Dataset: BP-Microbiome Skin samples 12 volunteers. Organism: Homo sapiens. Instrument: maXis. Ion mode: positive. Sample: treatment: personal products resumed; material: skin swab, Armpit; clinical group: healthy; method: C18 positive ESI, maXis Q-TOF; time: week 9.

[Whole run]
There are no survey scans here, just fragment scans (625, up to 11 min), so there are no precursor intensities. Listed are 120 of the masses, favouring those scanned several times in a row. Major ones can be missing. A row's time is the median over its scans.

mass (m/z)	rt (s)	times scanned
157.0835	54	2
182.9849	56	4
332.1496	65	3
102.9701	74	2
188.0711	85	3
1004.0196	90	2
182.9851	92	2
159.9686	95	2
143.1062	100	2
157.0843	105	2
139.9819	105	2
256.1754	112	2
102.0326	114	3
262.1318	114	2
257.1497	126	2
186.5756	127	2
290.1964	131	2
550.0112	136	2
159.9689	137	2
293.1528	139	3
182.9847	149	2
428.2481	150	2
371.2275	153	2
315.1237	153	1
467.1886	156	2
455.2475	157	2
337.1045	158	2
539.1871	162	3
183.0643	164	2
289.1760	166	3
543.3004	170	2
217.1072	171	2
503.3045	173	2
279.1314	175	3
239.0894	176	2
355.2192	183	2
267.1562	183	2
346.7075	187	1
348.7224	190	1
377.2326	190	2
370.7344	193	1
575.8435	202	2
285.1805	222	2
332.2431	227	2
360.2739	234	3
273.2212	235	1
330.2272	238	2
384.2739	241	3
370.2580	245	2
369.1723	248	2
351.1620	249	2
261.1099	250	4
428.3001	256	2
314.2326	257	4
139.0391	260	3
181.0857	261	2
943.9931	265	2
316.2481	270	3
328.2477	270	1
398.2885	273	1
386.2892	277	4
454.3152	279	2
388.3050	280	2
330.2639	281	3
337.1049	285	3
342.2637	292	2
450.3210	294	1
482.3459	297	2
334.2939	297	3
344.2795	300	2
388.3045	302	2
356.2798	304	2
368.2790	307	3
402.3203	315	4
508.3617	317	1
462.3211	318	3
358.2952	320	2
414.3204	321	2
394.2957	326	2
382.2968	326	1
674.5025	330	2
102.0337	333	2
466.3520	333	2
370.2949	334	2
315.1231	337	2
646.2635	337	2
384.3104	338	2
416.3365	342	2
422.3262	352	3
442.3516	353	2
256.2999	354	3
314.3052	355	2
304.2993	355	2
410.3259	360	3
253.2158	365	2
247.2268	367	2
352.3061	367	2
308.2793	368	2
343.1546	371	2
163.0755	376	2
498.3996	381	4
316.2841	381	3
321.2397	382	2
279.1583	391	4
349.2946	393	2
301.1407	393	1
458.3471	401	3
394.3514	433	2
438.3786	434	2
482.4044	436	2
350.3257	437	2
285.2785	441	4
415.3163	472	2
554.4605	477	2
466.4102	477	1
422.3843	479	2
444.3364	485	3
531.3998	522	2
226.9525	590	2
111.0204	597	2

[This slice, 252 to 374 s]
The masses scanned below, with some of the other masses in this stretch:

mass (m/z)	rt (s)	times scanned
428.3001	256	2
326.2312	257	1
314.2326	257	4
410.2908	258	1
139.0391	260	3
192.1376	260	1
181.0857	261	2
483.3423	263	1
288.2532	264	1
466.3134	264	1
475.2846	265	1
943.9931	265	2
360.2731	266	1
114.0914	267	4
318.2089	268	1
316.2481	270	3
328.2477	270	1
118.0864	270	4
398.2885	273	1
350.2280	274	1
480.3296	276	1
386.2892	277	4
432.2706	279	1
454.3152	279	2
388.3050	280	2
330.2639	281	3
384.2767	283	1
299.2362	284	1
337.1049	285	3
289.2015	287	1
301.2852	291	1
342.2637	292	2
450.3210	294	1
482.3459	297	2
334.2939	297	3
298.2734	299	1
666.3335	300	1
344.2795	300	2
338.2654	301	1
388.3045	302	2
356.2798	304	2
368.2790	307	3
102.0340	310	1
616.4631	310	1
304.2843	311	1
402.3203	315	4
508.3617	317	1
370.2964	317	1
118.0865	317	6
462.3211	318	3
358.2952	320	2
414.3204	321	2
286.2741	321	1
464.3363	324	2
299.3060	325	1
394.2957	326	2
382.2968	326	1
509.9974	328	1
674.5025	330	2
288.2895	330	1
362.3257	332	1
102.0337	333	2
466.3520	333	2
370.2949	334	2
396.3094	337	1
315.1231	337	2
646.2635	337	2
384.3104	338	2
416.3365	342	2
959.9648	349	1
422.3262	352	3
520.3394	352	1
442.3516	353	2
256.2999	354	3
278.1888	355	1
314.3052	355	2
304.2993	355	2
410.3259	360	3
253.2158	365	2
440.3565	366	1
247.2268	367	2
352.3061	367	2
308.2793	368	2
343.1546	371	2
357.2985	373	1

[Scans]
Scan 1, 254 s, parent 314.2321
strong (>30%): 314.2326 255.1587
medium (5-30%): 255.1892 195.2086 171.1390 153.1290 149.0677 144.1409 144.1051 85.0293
Best ion formula, uncertain: C17H32NO4+. A better scan would help confirm this.

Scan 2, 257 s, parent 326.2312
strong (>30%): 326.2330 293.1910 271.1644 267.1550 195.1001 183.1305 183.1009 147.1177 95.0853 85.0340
Best ion formula, uncertain: C18H32NO4+. A better scan would help confirm this.

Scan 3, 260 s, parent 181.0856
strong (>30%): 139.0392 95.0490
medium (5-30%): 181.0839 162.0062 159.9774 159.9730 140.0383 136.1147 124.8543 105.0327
Tentatively Propylparaben, CCCOC(=O)c1ccc(O)cc1 (C10H12O3, [M+H]+). Likely class: Benzene and substituted derivatives. A better scan would help confirm this.
Peak assignments:
- m/z 95.0490 C6H7O+ (C4H6O2 lost)
- m/z 105.0327 C7H5O+ (C3H8O2 lost)
- m/z 139.0392 C7H7O3+ (C3H6 lost)
- m/z 181.0839 C10H13O3+ precursor
Ranked candidates for C10H12O3 [M+H]+:
- Propylparaben, CCCOC(=O)c1ccc(O)cc1, p=52%
- Isopropylparaben, CC(C)OC(=O)c1ccc(O)cc1, p=30%
- 4-Isopropoxybenzoic acid, CC(C)Oc1ccc(C(=O)O)cc1, p=3%
- not listed, p=15%

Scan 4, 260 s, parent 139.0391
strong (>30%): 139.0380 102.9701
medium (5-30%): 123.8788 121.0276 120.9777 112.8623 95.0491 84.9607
Ion C7H7O3+, likely [M+H]+ of C7H6O3; structure open.

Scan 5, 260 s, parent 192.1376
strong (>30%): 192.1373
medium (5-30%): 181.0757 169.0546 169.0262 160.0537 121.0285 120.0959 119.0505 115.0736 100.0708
Best ion formula, uncertain: C12H18NO+.

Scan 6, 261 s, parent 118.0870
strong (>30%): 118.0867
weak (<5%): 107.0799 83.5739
Best ion formula, uncertain: C5H12NO2+. A better scan would help confirm this.

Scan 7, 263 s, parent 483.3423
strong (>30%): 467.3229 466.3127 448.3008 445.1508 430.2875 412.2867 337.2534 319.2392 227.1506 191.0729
[M+NH4]+ of C26H43NO6; a weak lead is glycocholic acid, CC(CCC(=O)NCC(=O)O)C1CCC2C3C(O)CC4CC(O)CCC4(C)C3CC(O)C12C or something close to it.

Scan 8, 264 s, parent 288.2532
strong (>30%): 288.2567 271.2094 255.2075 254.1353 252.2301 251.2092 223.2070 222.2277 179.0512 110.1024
Losses from the precursor: 2 H2O to 252.2301.

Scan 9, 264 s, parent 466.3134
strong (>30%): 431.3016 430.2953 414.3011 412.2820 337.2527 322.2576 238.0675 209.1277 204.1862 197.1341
Elutes with scan 7, and the two masses fit one molecule, C26H43NO6, as [M+NH4]+ there and [M+H]+ here. The ion is then C26H44NO6+.

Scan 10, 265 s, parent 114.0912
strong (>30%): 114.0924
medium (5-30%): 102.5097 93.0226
Composition C6H12NO+; not identified further. A better scan would help confirm this.

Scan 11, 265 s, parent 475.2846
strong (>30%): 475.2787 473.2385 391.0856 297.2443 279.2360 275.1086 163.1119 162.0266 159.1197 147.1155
Ion C23H43N2O6S+, likely [M+H]+ of C23H42N2O6S; structure open. Likely class: Carboxylic acids and derivatives. A better scan would help confirm this.
Peak assignments:
- m/z 147.1155 C11H15+
- m/z 159.1197 C9H19S+
- m/z 163.1119 C11H15O+
- m/z 475.2787 C23H43N2O6S+ precursor

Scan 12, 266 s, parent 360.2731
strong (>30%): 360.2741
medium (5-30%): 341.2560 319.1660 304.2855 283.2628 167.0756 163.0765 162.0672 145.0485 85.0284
Best ion formula, uncertain: C19H38NO5+. A better scan would help confirm this.

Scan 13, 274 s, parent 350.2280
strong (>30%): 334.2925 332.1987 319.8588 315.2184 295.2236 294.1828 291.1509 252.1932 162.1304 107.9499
Best ion formula, uncertain: C18H33NNaO4+. This ion alone may not settle the call.

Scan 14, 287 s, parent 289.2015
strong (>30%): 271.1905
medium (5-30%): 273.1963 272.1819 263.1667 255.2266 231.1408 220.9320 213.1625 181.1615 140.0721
Best ion formula, uncertain: C15H29O5+. This ion alone may not settle the call. Some main peaks are unassigned, so the spectrum may be mixed.

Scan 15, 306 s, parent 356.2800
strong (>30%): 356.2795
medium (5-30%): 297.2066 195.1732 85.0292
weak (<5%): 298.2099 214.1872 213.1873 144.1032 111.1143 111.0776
Lipid: CAR 13:1 (C20H37NO4, [M+H]+). Double-bond position and branching are not determined.
Peak assignments:
- m/z 85.0292 C4H5O2+
- m/z 144.1032 C7H14NO2+
- m/z 195.1732 C13H23O+
- m/z 297.2066 C17H29O4+ (C3H9N lost)
- m/z 356.2795 C20H38NO4+ precursor

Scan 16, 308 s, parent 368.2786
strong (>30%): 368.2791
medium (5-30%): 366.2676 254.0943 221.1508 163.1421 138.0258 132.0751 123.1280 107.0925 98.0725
Best ion formula, uncertain: C21H38NO4+. A better scan would help confirm this. Some main peaks are unassigned, so the spectrum may be mixed.

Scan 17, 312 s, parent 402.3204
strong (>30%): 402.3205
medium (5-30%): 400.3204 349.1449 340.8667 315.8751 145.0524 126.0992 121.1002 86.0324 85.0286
Lipid: CAR 15:0;O (C22H43NO5, [M+H]+).
Peak assignments:
- m/z 85.0286 C4H5O2+
- m/z 121.1002 C9H13+
- m/z 402.3205 C22H44NO5+ precursor

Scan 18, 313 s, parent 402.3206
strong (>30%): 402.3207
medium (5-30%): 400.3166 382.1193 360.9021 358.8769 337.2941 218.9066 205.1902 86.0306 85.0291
By mass alone: 85.0291 C4H5O2+.

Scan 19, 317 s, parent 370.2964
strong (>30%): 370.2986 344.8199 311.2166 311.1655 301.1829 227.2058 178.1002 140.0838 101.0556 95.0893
Best ion formula, uncertain: C21H40NO4+. A better scan would help confirm this. Some main peaks are unassigned, so the spectrum may be mixed.

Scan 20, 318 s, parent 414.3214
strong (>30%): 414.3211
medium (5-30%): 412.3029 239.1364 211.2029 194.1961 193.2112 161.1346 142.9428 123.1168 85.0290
Best ion formula, uncertain: C23H44NO5+.

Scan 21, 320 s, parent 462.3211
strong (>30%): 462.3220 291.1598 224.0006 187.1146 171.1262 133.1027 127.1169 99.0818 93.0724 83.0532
Best ion formula, uncertain: C27H44NO5+. Some main peaks are unassigned, so the spectrum may be mixed.

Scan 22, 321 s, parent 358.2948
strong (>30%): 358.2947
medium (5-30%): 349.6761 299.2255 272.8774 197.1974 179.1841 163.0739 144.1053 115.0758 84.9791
Best ion formula, uncertain: C20H40NO4+.

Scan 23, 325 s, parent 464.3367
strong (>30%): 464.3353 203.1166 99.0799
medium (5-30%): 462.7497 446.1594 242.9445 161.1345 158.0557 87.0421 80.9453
Best ion formula, uncertain: C27H46NO5+. Some main peaks are unassigned, so the spectrum may be mixed.

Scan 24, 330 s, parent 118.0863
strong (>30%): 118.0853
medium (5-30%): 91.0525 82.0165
Composition C5H12NO2+; not identified further. A better scan would help confirm this.

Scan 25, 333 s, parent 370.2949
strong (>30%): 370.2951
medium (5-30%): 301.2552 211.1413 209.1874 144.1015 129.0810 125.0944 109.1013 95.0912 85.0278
Lipid: CAR 14:1 (C21H39NO4, [M+H]+).
Peak assignments:
- m/z 85.0278 C4H5O2+
- m/z 109.1013 C8H13+
- m/z 144.1015 C7H14NO2+
- m/z 370.2951 C21H40NO4+ precursor

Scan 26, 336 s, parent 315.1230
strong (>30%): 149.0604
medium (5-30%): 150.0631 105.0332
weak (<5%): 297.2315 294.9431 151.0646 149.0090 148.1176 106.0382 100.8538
[M+H]+ of C18H18O5, probably Diethylene glycol dibenzoate, O=C(OCCOCCOC(=O)c1ccccc1)c1ccccc1. A better scan would help confirm this.
Peak assignments:
- m/z 105.0332 C7H5O+ benzoyl
- m/z 149.0604 C9H9O2+ (*CCOC(=O)c1ccccc1)
Ranked candidates for C18H18O5 [M+H]+:
- Diethylene glycol dibenzoate, O=C(OCCOCCOC(=O)c1ccccc1)c1ccccc1, p=87%
- not listed, p=13%

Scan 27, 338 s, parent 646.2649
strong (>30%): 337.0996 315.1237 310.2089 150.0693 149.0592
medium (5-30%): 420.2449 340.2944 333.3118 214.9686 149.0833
Elutes with scan 26, and the two masses fit one molecule, C18H18O5, as [M+H]+ there and [2M+NH4]+ here. That would make the ion C36H40NO10+.

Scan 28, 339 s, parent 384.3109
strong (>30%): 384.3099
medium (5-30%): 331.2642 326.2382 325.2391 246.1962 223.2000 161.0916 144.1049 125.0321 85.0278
Best ion formula, uncertain: C22H42NO4+.

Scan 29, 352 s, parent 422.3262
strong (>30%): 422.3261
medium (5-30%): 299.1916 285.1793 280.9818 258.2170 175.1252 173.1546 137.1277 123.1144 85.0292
Best ion formula, uncertain: C23H45NNaO4+. This ion alone may not settle the call. Some main peaks are unassigned, so the spectrum may be mixed.

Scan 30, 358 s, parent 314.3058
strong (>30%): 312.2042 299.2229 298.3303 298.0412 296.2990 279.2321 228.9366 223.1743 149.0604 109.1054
Composition C19H40NO2+; not identified further. A better scan would help confirm this. Some main peaks are unassigned, so the spectrum may be mixed.

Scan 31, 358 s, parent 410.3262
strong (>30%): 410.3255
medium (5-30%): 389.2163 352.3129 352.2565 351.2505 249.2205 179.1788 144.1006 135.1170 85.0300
Best ion formula, uncertain: C24H44NO4+.

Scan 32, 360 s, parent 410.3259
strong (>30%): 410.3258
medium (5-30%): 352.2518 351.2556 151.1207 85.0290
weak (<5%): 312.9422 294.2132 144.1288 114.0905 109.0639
Best ion formula, uncertain: C24H44NO4+.

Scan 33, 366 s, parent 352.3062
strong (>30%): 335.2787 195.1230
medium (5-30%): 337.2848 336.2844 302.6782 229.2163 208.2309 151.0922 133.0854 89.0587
Ion C18H42NO5+, likely [M+NH4]+ of C18H38O5; structure open. Likely class: Organooxygen compounds. A better scan would help confirm this.
Peak assignments:
- m/z 195.1230 C8H19O5+
- m/z 335.2787 C18H39O5+ (NH3 lost)
Ranked candidates for C18H38O5 [M+NH4]+:
- 2-[2-[2-(2-decoxyethoxy)ethoxy]ethoxy]ethanol, CCCCCCCCCCOCCOCCOCCOCCO, p=44%
- 2-[2-[2-[2-(2-methylnonoxy)ethoxy]ethoxy]ethoxy]ethanol, CCCCCCCC(C)COCCOCCOCCOCCO, p=5%
- 2-[2-[2-[2-(8-methylnonoxy)ethoxy]ethoxy]ethoxy]ethanol, CC(C)CCCCCCCOCCOCCOCCOCCO, p=5%
- 2-[2-[2-[2-(2-propylheptoxy)ethoxy]ethoxy]ethoxy]ethanol, CCCCCC(CCC)COCCOCCOCCOCCO, p=4%
- not listed, p=42%

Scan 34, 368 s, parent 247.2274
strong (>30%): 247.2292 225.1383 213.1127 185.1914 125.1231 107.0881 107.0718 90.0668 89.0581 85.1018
Best ion formula, uncertain: C14H31O3+.

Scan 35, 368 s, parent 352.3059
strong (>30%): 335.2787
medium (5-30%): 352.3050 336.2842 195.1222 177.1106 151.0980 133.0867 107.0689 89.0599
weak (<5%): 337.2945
Ion C18H42NO5+, likely [M+NH4]+ of C18H38O5; structure open. Likely class: Organooxygen compounds.
Peak assignments:
- m/z 107.0689 C4H11O3+
- m/z 195.1222 C8H19O5+
- m/z 335.2787 C18H39O5+ (NH3 lost)
- m/z 352.3050 C18H42NO5+ precursor
Ranked candidates for C18H38O5 [M+NH4]+:
- 2-[2-[2-(2-decoxyethoxy)ethoxy]ethoxy]ethanol, CCCCCCCCCCOCCOCCOCCOCCO, p=49%
- 2-[2-[2-[2-(2-methylnonoxy)ethoxy]ethoxy]ethoxy]ethanol, CCCCCCCC(C)COCCOCCOCCOCCO, p=6%
- 2-[2-[2-[2-(8-methylnonoxy)ethoxy]ethoxy]ethoxy]ethanol, CC(C)CCCCCCCOCCOCCOCCOCCO, p=6%
- 2-[2-[2-[2-(2-propylheptoxy)ethoxy]ethoxy]ethoxy]ethanol, CCCCCC(CCC)COCCOCCOCCOCCO, p=4%
- not listed, p=35%

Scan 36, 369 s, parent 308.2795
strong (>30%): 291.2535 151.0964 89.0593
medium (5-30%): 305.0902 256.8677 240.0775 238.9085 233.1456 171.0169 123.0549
Best ion formula, uncertain: C16H38NO4+. Some main peaks are unassigned, so the spectrum may be mixed.

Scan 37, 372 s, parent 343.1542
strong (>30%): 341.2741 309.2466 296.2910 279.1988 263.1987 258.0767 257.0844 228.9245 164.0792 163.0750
Composition C20H23O5+; not identified further. A better scan would help confirm this. Some main peaks are unassigned, so the spectrum may be mixed.

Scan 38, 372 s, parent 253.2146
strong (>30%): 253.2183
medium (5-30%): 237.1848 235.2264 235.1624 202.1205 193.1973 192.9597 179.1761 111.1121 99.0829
Best ion formula, uncertain: C16H29O2+. A better scan would help confirm this. Some main peaks are unassigned, so the spectrum may be mixed.

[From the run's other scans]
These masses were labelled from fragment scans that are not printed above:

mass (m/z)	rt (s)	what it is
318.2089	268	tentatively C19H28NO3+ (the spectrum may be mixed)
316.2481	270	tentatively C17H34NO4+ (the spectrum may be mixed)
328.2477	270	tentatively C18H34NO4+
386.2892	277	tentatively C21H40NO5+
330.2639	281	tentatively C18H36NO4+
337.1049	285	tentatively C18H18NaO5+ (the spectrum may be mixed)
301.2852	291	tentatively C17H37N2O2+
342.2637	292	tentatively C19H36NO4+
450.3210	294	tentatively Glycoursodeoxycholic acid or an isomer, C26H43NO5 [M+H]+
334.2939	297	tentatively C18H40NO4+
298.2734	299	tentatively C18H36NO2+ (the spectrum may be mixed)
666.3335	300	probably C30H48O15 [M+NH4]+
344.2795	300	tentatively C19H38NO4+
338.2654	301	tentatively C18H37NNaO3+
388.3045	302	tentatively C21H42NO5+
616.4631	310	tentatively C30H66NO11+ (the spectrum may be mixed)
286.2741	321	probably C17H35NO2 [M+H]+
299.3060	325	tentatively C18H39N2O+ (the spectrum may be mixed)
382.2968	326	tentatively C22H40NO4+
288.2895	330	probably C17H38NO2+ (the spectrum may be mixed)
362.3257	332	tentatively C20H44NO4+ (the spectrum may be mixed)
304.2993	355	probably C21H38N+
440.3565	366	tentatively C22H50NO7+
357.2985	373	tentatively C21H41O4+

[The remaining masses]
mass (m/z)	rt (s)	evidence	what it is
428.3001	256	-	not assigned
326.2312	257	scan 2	tentatively C18H32NO4+
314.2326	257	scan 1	tentatively C17H32NO4+
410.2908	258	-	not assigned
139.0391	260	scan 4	probably C7H6O3 [M+H]+
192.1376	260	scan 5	tentatively C12H18NO+
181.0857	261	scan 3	tentatively Propylparaben, C10H12O3 [M+H]+
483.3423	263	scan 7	tentatively glycocholic acid or an isomer, C26H43NO6 [M+NH4]+
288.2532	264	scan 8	not assigned
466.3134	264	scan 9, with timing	probably [M+H]+ of the molecule that gives 483.3423 (tentatively glycocholic acid or an isomer)
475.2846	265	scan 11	probably C23H42N2O6S [M+H]+
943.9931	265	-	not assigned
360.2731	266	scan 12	tentatively C19H38NO5+
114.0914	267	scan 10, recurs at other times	probably C6H12NO+ (perhaps background, or a peak's tail)
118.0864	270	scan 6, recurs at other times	tentatively C5H12NO2+ (perhaps background, or a peak's tail)
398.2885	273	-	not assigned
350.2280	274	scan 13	tentatively C18H33NNaO4+
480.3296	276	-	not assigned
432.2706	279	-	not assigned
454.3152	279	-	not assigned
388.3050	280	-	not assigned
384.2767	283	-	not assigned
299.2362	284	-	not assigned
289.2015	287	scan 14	tentatively C15H29O5+ (the spectrum may be mixed)
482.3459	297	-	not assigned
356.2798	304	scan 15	CAR 13:1, C20H37NO4 [M+H]+
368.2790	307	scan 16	tentatively C21H38NO4+ (the spectrum may be mixed)
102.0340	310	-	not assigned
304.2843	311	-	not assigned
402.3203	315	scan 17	CAR 15:0;O, C22H43NO5 [M+H]+
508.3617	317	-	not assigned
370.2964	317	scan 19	tentatively C21H40NO4+ (the spectrum may be mixed)
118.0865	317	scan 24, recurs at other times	probably C5H12NO2+ (perhaps background, or a peak's tail)
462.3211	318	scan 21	tentatively C27H44NO5+ (the spectrum may be mixed)
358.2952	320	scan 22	tentatively C20H40NO4+
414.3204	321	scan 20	tentatively C23H44NO5+
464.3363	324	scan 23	tentatively C27H46NO5+ (the spectrum may be mixed)
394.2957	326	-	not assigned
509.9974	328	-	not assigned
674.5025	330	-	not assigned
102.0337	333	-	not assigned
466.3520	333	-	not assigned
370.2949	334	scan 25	CAR 14:1, C21H39NO4 [M+H]+
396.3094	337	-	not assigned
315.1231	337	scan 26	likely Diethylene glycol dibenzoate, C18H18O5 [M+H]+, usually a lab contaminant
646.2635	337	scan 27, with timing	probably [2M+NH4]+ of the molecule that gives 315.1231 (likely Diethylene glycol dibenzoate), usually a lab contaminant
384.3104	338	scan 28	tentatively C22H42NO4+
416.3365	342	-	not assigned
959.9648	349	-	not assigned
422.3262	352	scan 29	tentatively C23H45NNaO4+ (the spectrum may be mixed)
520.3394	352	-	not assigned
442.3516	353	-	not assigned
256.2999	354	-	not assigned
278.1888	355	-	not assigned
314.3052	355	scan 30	probably C19H40NO2+ (the spectrum may be mixed)
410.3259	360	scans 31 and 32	tentatively C24H44NO4+
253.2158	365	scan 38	tentatively C16H29O2+ (the spectrum may be mixed)
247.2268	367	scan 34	tentatively C14H31O3+
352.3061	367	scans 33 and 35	probably C18H38O5 [M+NH4]+
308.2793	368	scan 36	tentatively C16H38NO4+ (the spectrum may be mixed)
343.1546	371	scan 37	probably C20H23O5+ (the spectrum may be mixed)

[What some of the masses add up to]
- At 263 s, 2 masses probably come from one molecule, tentatively glycocholic acid or an isomer (C26H43NO6): 483.3423 [M+NH4]+ and 466.3134 [M+H]+.
- At 337 s, 2 masses probably come from one molecule, likely Diethylene glycol dibenzoate (C18H18O5), usually a lab contaminant: 315.1231 [M+H]+ and 646.2635 [2M+NH4]+.